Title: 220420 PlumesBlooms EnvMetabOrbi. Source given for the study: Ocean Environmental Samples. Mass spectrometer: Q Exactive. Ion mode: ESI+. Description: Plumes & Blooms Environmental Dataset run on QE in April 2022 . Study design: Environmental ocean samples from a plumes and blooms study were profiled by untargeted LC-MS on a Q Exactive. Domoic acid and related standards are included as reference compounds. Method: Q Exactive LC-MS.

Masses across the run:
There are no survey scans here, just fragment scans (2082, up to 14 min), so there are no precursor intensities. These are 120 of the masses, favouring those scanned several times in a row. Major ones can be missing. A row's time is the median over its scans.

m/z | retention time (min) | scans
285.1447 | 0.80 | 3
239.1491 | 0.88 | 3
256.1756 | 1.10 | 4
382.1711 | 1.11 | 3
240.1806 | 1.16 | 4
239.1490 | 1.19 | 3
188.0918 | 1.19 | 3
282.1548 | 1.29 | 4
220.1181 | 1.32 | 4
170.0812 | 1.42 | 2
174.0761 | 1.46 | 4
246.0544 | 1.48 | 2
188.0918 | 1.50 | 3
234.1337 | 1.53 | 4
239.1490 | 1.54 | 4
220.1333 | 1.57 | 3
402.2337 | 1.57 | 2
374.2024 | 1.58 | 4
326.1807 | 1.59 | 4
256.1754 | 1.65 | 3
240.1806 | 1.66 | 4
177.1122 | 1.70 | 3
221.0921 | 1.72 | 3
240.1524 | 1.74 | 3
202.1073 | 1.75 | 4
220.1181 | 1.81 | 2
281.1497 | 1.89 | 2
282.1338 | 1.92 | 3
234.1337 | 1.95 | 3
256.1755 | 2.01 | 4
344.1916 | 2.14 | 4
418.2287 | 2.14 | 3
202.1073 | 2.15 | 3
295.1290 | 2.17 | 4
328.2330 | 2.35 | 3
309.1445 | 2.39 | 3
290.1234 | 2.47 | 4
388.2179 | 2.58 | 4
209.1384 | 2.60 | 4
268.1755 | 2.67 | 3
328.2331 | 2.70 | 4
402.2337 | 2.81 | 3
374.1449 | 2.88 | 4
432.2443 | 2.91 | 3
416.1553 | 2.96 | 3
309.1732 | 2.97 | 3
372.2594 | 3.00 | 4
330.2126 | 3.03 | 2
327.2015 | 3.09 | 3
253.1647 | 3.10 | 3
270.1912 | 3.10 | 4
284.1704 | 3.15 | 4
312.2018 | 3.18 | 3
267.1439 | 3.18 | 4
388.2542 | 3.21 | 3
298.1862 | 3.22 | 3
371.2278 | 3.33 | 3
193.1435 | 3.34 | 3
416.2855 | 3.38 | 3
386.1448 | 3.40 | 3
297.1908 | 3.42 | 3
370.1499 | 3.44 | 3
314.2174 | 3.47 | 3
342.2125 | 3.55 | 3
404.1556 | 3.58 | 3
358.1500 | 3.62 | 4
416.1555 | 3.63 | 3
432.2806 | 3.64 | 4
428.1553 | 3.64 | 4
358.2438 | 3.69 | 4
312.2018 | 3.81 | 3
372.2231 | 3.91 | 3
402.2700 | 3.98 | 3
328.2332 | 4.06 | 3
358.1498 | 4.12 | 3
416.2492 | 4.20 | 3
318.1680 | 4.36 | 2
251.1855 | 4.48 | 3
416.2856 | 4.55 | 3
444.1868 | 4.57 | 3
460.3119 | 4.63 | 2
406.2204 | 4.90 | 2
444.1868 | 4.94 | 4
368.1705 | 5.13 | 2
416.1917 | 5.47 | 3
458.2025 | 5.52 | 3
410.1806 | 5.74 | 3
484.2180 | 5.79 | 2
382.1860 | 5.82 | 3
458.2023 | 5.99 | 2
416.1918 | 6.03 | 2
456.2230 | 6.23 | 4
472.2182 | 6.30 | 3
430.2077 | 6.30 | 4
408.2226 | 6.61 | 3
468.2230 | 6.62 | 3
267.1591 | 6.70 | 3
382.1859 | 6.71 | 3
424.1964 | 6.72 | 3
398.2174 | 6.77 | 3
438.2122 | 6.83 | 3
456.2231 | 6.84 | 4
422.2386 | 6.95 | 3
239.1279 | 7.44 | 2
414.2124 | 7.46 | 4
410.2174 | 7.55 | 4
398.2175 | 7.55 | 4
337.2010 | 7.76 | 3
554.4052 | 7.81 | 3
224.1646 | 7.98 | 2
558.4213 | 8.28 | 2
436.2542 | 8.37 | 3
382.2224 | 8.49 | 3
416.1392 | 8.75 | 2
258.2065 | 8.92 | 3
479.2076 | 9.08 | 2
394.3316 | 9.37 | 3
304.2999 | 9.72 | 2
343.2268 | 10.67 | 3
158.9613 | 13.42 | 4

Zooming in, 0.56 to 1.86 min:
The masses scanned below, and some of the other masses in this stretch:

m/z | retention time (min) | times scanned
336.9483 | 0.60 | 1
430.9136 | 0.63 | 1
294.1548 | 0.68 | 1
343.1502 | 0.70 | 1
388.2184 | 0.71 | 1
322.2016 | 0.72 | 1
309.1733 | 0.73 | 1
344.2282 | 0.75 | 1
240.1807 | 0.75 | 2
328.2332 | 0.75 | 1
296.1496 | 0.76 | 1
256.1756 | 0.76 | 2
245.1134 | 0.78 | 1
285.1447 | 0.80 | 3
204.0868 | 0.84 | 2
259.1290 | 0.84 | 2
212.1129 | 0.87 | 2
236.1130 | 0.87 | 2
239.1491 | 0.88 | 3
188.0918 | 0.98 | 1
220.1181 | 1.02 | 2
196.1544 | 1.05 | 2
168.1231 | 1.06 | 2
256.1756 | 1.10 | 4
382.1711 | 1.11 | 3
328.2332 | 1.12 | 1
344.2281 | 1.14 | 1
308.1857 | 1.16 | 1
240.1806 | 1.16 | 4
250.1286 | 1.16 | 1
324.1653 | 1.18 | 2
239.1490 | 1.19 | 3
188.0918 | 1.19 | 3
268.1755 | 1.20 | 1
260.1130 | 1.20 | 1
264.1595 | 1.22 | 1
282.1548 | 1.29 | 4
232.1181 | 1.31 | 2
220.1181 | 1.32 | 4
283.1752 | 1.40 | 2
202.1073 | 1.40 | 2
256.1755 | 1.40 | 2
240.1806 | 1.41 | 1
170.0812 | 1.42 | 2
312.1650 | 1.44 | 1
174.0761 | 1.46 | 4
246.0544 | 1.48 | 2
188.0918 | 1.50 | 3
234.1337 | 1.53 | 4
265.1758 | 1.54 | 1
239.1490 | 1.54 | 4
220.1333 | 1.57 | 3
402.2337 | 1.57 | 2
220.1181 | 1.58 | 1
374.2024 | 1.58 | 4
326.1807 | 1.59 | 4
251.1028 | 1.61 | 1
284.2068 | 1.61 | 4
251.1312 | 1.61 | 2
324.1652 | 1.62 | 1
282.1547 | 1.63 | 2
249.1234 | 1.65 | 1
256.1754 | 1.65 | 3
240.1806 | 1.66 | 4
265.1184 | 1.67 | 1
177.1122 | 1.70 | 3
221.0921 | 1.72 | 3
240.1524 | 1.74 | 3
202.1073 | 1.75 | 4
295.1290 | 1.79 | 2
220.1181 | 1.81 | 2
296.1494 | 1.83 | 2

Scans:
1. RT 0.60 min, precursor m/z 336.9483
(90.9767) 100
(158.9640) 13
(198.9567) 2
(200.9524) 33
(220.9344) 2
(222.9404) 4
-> Likely inorganic or metal-containing ion.

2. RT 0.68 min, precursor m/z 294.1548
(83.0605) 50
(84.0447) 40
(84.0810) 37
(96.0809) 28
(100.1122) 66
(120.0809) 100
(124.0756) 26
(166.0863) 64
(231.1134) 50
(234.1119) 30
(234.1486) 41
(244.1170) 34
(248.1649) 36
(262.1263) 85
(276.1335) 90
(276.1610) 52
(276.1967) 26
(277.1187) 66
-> Ion formula probably C12H24NO7+. This spectrum alone may not be enough to confirm it.

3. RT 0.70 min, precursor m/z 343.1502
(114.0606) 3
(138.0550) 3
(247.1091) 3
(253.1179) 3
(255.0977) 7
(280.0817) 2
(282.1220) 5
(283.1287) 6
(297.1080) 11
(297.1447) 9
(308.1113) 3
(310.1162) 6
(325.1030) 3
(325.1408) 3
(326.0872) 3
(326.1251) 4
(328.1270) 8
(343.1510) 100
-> Likely formula C15H22N2O7 ([M+H]+, ion C15H23N2O7+).
Assigned peaks: 343.1510 = C15H23N2O7+ precursor | 328.1270 = C14H20N2O7+• | 310.1162 = C14H18N2O6+• | 297.1447 = C14H21N2O5+ | 297.1080 = C13H17N2O6+ | 283.1287 = C13H19N2O5+ | 282.1220 = C13H18N2O5+• | 280.0817 = C13H14NO6+ | 255.0977 = C11H15N2O5+ | 253.1179 = C12H17N2O4+ | 138.0550 = C7H8NO2+

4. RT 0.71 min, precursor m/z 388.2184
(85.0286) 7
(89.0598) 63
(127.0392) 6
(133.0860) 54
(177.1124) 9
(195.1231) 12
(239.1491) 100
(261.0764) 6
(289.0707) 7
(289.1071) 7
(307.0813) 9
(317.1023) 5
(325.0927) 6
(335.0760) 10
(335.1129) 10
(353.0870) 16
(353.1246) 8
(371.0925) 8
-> Likely formula C15H30O10 ([M+NH4]+, ion C15H34NO10+).
Assigned peaks: 239.1491 = C10H23O6+ | 195.1231 = C8H19O5+ | 177.1124 = C8H17O4+ | 133.0860 = C6H13O3+ | 127.0392 = C6H7O3+ | 89.0598 = C4H9O2+ | 85.0286 = C4H5O2+

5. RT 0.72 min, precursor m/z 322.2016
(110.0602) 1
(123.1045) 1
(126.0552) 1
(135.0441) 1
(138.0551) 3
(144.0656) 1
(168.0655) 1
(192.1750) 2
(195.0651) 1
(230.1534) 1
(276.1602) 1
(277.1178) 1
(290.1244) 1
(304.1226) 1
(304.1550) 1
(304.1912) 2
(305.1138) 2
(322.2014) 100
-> Composition C18H28NO4+; not identified further.
Assigned peaks: 322.2014 = C18H28NO4+ precursor | 304.1912 = C18H26NO3+ | 276.1602 = C16H22NO3+ | 230.1534 = C15H20NO+ | 195.0651 = C10H11O4+ | 192.1750 = C13H22N+ | 168.0655 = C8H10NO3+ | 144.0656 = C6H10NO3+ | 138.0551 = C7H8NO2+ | 135.0441 = C8H7O2+ | 126.0552 = C6H8NO2+ | 110.0602 = C6H8NO+

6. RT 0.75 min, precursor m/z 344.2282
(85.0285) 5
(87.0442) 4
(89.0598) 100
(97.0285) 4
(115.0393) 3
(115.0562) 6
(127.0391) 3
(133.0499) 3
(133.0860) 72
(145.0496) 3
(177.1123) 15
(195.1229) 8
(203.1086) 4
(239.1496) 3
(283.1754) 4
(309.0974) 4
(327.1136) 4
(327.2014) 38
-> C14H30O8, seen as [M+NH4]+; assigned to heptaethylene glycol, OCCOCCOCCOCCOCCOCCOCCO. Likely class: Organooxygen compounds.
Candidates for C14H30O8 [M+NH4]+, with the chance of each: 0.93 heptaethylene glycol, OCCOCCOCCOCCOCCOCCOCCO | 0.07 something else
Assigned peaks: 327.2014 = C14H31O8+ | 283.1754 = C12H27O7+ | 195.1229 = C8H19O5+ | 177.1123 = C8H17O4+ | 133.0860 = C6H13O3+ | 89.0598 = C4H9O2+ | 87.0442 = C4H7O2+ | 85.0285 = C4H5O2+

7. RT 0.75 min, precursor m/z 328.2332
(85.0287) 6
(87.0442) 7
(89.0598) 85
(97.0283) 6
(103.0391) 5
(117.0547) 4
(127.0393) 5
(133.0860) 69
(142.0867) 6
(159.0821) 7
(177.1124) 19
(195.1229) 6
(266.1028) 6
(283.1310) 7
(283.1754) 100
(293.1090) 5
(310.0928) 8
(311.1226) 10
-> Likely formula C14H30O7 ([M+NH4]+, ion C14H34NO7+). Likely class: Organooxygen compounds.
Assigned peaks: 283.1754 = C12H27O7+ | 195.1229 = C8H19O5+ | 177.1124 = C8H17O4+ | 133.0860 = C6H13O3+ | 127.0393 = C6H7O3+ | 117.0547 = C5H9O3+ | 103.0391 = C4H7O3+ | 97.0283 = C5H5O2+ | 89.0598 = C4H9O2+ | 87.0442 = C4H7O2+ | 85.0287 = C4H5O2+

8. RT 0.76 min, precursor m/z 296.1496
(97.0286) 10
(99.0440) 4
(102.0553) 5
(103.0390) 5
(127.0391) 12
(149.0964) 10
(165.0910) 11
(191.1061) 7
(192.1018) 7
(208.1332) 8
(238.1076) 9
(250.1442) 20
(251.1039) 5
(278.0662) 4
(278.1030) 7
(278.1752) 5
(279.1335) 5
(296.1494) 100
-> Likely formula C15H21NO5 ([M+H]+, ion C15H22NO5+).
Assigned peaks: 296.1494 = C15H22NO5+ precursor | 250.1442 = C14H20NO3+ | 238.1076 = C12H16NO4+ | 208.1332 = C12H18NO2+ | 192.1018 = C11H14NO2+ | 191.1061 = C12H15O2+ | 165.0910 = C10H13O2+ | 149.0964 = C10H13O+ | 127.0391 = C6H7O3+ | 103.0390 = C4H7O3+ | 102.0553 = C4H8NO2+ | 99.0440 = C5H7O2+ | 97.0286 = C5H5O2+

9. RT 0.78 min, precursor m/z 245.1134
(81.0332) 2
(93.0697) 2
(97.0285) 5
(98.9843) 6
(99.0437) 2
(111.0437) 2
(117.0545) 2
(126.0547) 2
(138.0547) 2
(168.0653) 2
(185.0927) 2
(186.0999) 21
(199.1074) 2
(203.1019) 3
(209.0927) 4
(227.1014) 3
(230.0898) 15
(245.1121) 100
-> Likely formula C10H16N2O5 ([M+H]+, ion C10H17N2O5+).
Candidates for C10H16N2O5 [M+H]+, with the chance of each: 0.37 Palythine, COC1=C(N)CC(O)(CO)CC1=NCC(=O)O | 0.63 something else
Assigned peaks: 245.1121 = C10H17N2O5+ precursor | 230.0898 = C9H14N2O5+• | 209.0927 = C10H13N2O3+ | 203.1019 = C8H15N2O4+ | 199.1074 = C9H15N2O3+ | 185.0927 = C8H13N2O3+ | 168.0653 = C8H10NO3+ | 138.0547 = C7H8NO2+ | 126.0547 = C6H8NO2+ | 117.0545 = C5H9O3+ | 111.0437 = C6H7O2+ | 99.0437 = C5H7O2+ | 97.0285 = C5H5O2+ | 93.0697 = C7H9+ | 81.0332 = C5H5O+

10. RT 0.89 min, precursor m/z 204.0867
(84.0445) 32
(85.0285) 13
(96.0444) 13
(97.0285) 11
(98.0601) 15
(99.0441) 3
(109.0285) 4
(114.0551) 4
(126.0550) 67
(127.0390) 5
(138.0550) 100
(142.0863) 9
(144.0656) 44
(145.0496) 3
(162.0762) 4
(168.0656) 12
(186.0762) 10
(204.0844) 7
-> Composition C8H14NO5+; not identified further. May be an in-source fragment.
Assigned peaks: 204.0844 = C8H14NO5+ precursor | 186.0762 = C8H12NO4+ | 168.0656 = C8H10NO3+ | 162.0762 = C6H12NO4+ | 144.0656 = C6H10NO3+ | 142.0863 = C7H12NO2+ | 138.0550 = C7H8NO2+ | 127.0390 = C6H7O3+ | 126.0550 = C6H8NO2+ | 109.0285 = C6H5O2+ | 98.0601 = C5H8NO+ | 97.0285 = C5H5O2+ | 96.0444 = C5H6NO+ | 85.0285 = C4H5O2+ | 84.0445 = C4H6NO+

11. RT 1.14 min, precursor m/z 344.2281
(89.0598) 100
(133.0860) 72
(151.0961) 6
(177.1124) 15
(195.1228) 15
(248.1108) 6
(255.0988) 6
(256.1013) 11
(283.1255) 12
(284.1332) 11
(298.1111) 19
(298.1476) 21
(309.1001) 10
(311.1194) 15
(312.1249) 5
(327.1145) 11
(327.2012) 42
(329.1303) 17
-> [M+NH4]+ of C14H30O8; best candidate, uncertain: heptaethylene glycol, OCCOCCOCCOCCOCCOCCOCCO. Likely class: Organooxygen compounds.
Candidates for C14H30O8 [M+NH4]+, with the chance of each: 0.62 heptaethylene glycol, OCCOCCOCCOCCOCCOCCOCCO | 0.38 something else
Assigned peaks: 327.2012 = C14H31O8+ | 195.1228 = C8H19O5+ | 177.1124 = C8H17O4+ | 151.0961 = C6H15O4+ | 133.0860 = C6H13O3+ | 89.0598 = C4H9O2+

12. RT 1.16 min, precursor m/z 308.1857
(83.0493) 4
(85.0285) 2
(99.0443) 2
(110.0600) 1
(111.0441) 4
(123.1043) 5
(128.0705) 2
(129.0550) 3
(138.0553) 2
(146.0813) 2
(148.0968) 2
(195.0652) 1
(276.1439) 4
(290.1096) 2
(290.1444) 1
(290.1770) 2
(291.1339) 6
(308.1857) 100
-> Composition C17H26NO4+; not identified further. This scan alone may not settle the call.
Assigned peaks: 308.1857 = C17H26NO4+ precursor | 195.0652 = C10H11O4+ | 148.0968 = C6H14NO3+ | 146.0813 = C6H12NO3+ | 138.0553 = C7H8NO2+ | 129.0550 = C6H9O3+ | 128.0705 = C6H10NO2+ | 111.0441 = C6H7O2+ | 110.0600 = C6H8NO+ | 99.0443 = C5H7O2+ | 85.0285 = C4H5O2+ | 83.0493 = C5H7O+

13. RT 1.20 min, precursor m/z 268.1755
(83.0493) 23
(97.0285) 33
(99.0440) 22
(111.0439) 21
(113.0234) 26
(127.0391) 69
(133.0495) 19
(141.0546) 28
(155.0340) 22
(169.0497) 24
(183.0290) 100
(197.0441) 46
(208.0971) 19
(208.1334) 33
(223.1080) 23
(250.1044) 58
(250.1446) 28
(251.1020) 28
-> Ion formula probably C11H26NO6+. This spectrum alone may not be enough to confirm it.

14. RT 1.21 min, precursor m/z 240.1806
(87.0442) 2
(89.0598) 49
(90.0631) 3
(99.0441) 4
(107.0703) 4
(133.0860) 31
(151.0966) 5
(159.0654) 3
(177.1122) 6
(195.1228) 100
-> Likely 3,6,9,12-Tetraoxatetradecan-1-ol, CCOCCOCCOCCOCCO (C10H22O5, [M+NH4]+). Likely class: Organooxygen compounds.
Candidates for C10H22O5 [M+NH4]+, with the chance of each: 0.72 3,6,9,12-Tetraoxatetradecan-1-ol, CCOCCOCCOCCOCCO | 0.28 something else
Assigned peaks: 195.1228 = C8H19O5+ | 177.1122 = C8H17O4+ | 151.0966 = C6H15O4+ | 107.0703 = C4H11O3+ | 99.0441 = C5H7O2+ | 89.0598 = C4H9O2+

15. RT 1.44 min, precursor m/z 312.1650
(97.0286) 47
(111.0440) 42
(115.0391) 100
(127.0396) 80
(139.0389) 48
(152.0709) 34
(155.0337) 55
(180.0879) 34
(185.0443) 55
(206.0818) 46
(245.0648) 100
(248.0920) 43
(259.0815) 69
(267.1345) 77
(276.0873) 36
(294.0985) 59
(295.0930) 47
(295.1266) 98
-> Ion formula probably C12H26NO8+. This ion alone may not settle the call.

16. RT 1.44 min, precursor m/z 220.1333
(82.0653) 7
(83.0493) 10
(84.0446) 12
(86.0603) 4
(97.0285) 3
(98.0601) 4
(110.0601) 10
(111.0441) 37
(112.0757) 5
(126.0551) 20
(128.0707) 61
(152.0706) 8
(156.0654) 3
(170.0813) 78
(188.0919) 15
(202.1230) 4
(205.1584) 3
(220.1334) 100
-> Likely formula C13H17NO2 ([M+H]+, ion C13H18NO2+).
Assigned peaks: 220.1334 = C13H18NO2+ precursor | 202.1230 = C13H16NO+ | 152.0706 = C8H10NO2+ | 128.0707 = C6H10NO2+ | 126.0551 = C6H8NO2+ | 112.0757 = C6H10NO+ | 111.0441 = C6H7O2+ | 110.0601 = C6H8NO+ | 98.0601 = C5H8NO+ | 97.0285 = C5H5O2+ | 86.0603 = C4H8NO+ | 84.0446 = C4H6NO+ | 83.0493 = C5H7O+ | 82.0653 = C5H8N+

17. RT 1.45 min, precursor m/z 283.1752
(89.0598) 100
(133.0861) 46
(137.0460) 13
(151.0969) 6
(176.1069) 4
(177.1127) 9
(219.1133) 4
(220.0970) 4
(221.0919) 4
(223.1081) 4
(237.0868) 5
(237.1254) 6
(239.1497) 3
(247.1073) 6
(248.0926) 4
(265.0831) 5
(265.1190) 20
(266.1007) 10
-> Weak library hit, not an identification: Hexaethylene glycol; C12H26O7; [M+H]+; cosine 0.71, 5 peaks. Ranked ion formulas (unconfirmed): C12H27O7+ 0.63. The first would be C12H26O7 as [M+H]+. Assuming C12H27O7+: assigned ions: 177.1127 C8H17O4+, 151.0969 C6H15O4+, 133.0861 C6H13O3+, 89.0598 C4H9O2+.

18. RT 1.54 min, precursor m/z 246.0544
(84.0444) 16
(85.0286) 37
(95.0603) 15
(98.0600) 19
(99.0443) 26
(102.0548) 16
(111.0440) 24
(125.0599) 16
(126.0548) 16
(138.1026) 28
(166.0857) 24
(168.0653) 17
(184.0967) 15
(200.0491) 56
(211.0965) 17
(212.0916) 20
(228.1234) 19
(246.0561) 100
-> Ion formula probably C8H12N3O4S+. This scan alone may not settle the call.
Assigned peaks: 246.0561 = C8H12N3O4S+ precursor | 200.0491 = C7H10N3O2S+ | 168.0653 = C8H10NO3+ | 138.1026 = C7H12N3+ | 126.0548 = C6H8NO2+ | 125.0599 = C7H9O2+ | 111.0440 = C6H7O2+ | 102.0548 = C4H8NO2+ | 99.0443 = C5H7O2+ | 98.0600 = C5H8NO+ | 95.0603 = C5H7N2+ | 85.0286 = C4H5O2+ | 84.0444 = C4H6NO+

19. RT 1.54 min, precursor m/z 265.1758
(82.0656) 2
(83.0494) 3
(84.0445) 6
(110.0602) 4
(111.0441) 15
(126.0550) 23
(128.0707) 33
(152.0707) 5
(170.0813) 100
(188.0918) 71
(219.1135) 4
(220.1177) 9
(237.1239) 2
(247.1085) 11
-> Likely formula C11H21NO5 ([M+NH4]+, ion C11H25N2O5+).
Assigned peaks: 220.1177 = C9H18NO5+ | 188.0918 = C8H14NO4+ | 170.0813 = C8H12NO3+ | 152.0707 = C8H10NO2+ | 128.0707 = C6H10NO2+ | 126.0550 = C6H8NO2+ | 111.0441 = C6H7O2+ | 110.0602 = C6H8NO+ | 84.0445 = C4H6NO+

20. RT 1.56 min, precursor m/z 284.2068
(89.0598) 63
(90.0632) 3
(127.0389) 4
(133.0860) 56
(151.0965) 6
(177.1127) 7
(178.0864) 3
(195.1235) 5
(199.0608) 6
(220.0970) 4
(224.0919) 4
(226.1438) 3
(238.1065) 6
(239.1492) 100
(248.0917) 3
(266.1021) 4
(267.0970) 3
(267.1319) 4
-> [M+NH4]+ of C12H26O6; best candidate, uncertain: 3,6,9,12,15-Pentaoxaheptadecan-1-ol, CCOCCOCCOCCOCCOCCO. Likely class: Organooxygen compounds.
Candidates for C12H26O6 [M+NH4]+, with the chance of each: 0.52 3,6,9,12,15-Pentaoxaheptadecan-1-ol, CCOCCOCCOCCOCCOCCO | 0.48 something else
Assigned peaks: 239.1492 = C10H23O6+ | 195.1235 = C8H19O5+ | 151.0965 = C6H15O4+ | 133.0860 = C6H13O3+ | 127.0389 = C6H7O3+ | 89.0598 = C4H9O2+

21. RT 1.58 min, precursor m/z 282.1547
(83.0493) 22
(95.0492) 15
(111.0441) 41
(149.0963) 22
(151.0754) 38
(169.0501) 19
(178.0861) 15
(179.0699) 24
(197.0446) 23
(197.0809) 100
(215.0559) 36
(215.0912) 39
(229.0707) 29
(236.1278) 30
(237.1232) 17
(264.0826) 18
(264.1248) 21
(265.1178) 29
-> Ion formula probably C11H24NO7+.
Assigned peaks: 215.0912 = C10H15O5+ | 197.0809 = C10H13O4+ | 179.0699 = C10H11O3+ | 178.0861 = C10H12NO2+ | 169.0501 = C8H9O4+ | 151.0754 = C9H11O2+ | 149.0963 = C10H13O+ | 111.0441 = C6H7O2+ | 95.0492 = C6H7O+ | 83.0493 = C5H7O+

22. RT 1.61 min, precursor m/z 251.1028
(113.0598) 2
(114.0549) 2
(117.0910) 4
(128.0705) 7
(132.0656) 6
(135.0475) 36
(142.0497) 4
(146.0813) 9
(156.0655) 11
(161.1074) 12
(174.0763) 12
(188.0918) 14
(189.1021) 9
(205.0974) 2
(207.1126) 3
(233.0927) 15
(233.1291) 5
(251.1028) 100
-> Composition C12H15N2O4+; not identified further.
Assigned peaks: 251.1028 = C12H15N2O4+ precursor | 233.0927 = C12H13N2O3+ | 207.1126 = C11H15N2O2+ | 205.0974 = C11H13N2O2+ | 189.1021 = C11H13N2O+ | 174.0763 = C7H12NO4+ | 161.1074 = C10H13N2+ | 156.0655 = C7H10NO3+ | 146.0813 = C6H12NO3+ | 142.0497 = C6H8NO3+ | 132.0656 = C5H10NO3+ | 128.0705 = C6H10NO2+ | 114.0549 = C5H8NO2+ | 113.0598 = C6H9O2+

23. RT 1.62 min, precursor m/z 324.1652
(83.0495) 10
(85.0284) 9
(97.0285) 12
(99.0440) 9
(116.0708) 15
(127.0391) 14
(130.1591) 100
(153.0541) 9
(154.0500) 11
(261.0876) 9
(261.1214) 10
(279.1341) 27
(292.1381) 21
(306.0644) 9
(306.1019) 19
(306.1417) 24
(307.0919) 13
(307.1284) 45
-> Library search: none. Formula: undetermined. Precursor loses CH4O to 292.1381. Small ions: 130.1591 C8H20N+, 116.0708 C5H10NO2+, 99.0440 C5H7O2+, 97.0285 C5H5O2+, 85.0284 C4H5O2+, 83.0495 C5H7O+.

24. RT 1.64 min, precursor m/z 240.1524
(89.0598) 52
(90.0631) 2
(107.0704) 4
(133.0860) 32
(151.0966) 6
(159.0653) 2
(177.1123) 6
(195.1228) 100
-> Likely pentaethylene glycol, OCCOCCOCCOCCOCCO (C10H22O6, [M+H]+). The selected precursor is its M+1 isotope peak.

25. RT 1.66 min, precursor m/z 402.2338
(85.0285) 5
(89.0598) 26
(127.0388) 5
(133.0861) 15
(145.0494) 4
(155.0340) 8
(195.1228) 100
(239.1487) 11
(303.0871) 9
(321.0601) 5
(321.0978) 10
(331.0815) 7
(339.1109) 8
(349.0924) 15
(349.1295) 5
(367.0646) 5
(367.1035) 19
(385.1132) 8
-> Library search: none. Ranked ion formulas (unconfirmed): C16H36NO10+ 0.11. Small ions: 155.0340 C7H7O4+, 133.0861 C6H13O3+, 89.0598 C4H9O2+.

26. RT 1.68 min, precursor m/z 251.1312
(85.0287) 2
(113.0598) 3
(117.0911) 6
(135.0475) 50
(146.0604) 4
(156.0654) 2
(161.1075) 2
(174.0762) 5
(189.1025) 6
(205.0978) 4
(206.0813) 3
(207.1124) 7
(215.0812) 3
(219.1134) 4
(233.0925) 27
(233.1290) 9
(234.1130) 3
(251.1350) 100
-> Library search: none. Formula: undetermined. Small ions: 117.0911 C6H13O2+.

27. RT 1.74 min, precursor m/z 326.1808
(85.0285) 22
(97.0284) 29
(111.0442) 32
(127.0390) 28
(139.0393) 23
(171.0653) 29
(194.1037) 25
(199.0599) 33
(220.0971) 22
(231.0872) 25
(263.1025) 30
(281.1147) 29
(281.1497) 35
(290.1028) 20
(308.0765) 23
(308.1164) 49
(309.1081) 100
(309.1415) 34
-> Ion formula probably C13H28NO8+. This spectrum alone may not be enough to confirm it.

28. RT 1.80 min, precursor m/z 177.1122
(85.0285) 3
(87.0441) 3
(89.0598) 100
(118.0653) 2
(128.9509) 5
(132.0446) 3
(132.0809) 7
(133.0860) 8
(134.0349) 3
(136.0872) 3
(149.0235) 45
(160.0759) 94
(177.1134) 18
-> Composition C8H17O4+; not identified further.

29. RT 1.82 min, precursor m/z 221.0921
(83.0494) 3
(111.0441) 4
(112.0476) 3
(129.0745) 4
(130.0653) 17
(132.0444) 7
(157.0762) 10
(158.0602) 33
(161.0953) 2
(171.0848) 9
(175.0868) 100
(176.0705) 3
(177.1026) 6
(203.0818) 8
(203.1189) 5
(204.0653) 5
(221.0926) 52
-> [M+H]+ of C11H12N2O3; best candidate, uncertain: Oxindolylalanine, NC(CC1C(=O)Nc2ccccc21)C(=O)O.
Candidates for C11H12N2O3 [M+H]+, with the chance of each: 0.62 Oxindolylalanine, NC(CC1C(=O)Nc2ccccc21)C(=O)O | 0.04 O=C(O)C1CC2c3ccccc3NOC2N1 | 0.04 2-(3-amino-2-oxo-3,4-dihydro-1H-quinolin-4-yl)acetic acid, NC1C(=O)Nc2ccccc2C1CC(=O)O | 0.03 O=C(O)C1CC2(O)c3ccccc3NC2N1 | 0.27 something else
Assigned peaks: 221.0926 = C11H13N2O3+ precursor | 204.0653 = C11H10NO3+ | 203.0818 = C11H11N2O2+ | 177.1026 = C10H13N2O+ | 175.0868 = C10H11N2O+ | 158.0602 = C10H8NO+ | 157.0762 = C10H9N2+ | 132.0444 = C8H6NO+ | 130.0653 = C9H8N+ | 111.0441 = C6H7O2+

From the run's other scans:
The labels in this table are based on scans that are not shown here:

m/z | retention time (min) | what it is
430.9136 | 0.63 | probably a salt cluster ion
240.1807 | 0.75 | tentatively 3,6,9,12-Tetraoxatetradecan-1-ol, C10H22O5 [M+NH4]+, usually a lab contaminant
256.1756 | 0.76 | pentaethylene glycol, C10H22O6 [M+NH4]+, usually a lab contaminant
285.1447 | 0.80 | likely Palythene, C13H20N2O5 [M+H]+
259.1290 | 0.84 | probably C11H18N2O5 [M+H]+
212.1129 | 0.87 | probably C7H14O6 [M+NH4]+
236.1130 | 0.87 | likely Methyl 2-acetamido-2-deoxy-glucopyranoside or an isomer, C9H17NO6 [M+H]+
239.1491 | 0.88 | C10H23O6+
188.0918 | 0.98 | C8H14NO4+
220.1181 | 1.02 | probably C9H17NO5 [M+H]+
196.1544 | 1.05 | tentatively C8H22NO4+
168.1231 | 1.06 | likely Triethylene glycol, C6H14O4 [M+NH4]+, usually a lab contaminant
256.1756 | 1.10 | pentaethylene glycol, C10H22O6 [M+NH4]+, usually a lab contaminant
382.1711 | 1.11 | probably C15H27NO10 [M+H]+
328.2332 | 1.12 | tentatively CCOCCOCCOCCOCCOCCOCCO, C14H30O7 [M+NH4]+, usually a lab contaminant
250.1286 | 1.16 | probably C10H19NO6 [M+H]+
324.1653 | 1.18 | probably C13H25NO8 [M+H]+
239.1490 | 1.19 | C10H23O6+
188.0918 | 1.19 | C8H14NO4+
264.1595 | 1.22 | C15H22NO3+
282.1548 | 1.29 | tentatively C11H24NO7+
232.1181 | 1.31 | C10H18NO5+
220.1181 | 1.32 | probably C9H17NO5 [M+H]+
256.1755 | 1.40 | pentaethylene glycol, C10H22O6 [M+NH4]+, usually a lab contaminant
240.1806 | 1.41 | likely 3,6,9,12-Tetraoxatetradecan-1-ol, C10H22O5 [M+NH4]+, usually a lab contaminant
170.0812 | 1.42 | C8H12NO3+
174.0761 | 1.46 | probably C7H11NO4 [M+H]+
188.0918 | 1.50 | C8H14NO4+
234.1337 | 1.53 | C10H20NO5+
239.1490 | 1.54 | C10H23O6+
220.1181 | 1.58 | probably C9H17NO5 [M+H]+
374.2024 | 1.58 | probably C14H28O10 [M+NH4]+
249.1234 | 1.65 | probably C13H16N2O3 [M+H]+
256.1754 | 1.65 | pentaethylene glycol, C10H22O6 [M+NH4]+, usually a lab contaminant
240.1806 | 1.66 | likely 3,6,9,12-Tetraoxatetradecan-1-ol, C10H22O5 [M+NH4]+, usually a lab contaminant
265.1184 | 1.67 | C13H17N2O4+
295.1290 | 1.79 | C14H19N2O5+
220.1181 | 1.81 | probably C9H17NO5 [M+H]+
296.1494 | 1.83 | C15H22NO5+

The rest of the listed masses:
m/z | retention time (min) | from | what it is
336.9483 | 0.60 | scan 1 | probably an inorganic or metal-containing ion
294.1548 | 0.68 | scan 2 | tentatively C12H24NO7+
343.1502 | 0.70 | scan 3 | probably C15H22N2O7 [M+H]+
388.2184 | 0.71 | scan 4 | probably C15H30O10 [M+NH4]+
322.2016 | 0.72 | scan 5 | C18H28NO4+
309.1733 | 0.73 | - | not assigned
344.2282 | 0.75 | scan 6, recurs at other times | heptaethylene glycol, C14H30O8 [M+NH4]+, usually a lab contaminant (perhaps background, or a peak's tail)
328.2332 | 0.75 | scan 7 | probably C14H30O7 [M+NH4]+
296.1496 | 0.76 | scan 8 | probably C15H21NO5 [M+H]+
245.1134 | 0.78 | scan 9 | probably C10H16N2O5 [M+H]+
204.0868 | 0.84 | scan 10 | C8H14NO5+
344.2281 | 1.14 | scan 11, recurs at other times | tentatively heptaethylene glycol, C14H30O8 [M+NH4]+, usually a lab contaminant (perhaps background, or a peak's tail)
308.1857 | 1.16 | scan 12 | probably C17H26NO4+
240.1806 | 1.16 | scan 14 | likely 3,6,9,12-Tetraoxatetradecan-1-ol, C10H22O5 [M+NH4]+, usually a lab contaminant
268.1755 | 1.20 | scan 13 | tentatively C11H26NO6+
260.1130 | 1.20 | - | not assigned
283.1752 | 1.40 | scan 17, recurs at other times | not assigned (perhaps background, or a peak's tail)
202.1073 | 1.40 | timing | probably [M+H-H2O]+ of the molecule that gives 220.1181 (C9H17NO5)
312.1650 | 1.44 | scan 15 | tentatively C12H26NO8+
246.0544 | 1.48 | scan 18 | tentatively C8H12N3O4S+
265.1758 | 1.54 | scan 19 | probably C11H21NO5 [M+NH4]+
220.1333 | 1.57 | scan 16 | probably C13H17NO2 [M+H]+
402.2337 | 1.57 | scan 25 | not assigned
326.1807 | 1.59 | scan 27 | tentatively C13H28NO8+
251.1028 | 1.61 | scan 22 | C12H15N2O4+
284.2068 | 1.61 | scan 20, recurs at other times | tentatively 3,6,9,12,15-Pentaoxaheptadecan-1-ol, C12H26O6 [M+NH4]+, usually a lab contaminant (perhaps background, or a peak's tail)
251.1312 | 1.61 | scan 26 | not assigned
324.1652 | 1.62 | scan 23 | not assigned
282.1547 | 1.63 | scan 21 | tentatively C11H24NO7+
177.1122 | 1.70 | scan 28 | probably C8H17O4+
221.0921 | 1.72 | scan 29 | tentatively Oxindolylalanine, C11H12N2O3 [M+H]+
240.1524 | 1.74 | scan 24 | perhaps an isotope peak of C10H23O6+
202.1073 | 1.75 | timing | probably [M+H-H2O]+ of the molecule that gives 220.1181 (C9H17NO5)

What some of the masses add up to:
- At 1.32 min, 2 masses probably come from one molecule, C9H17NO5: 220.1181 [M+H]+ and 202.1073 [M+H-H2O]+.
- At 1.81 min, 2 masses probably come from one molecule, C9H17NO5: 220.1181 [M+H]+ and 202.1073 [M+H-H2O]+.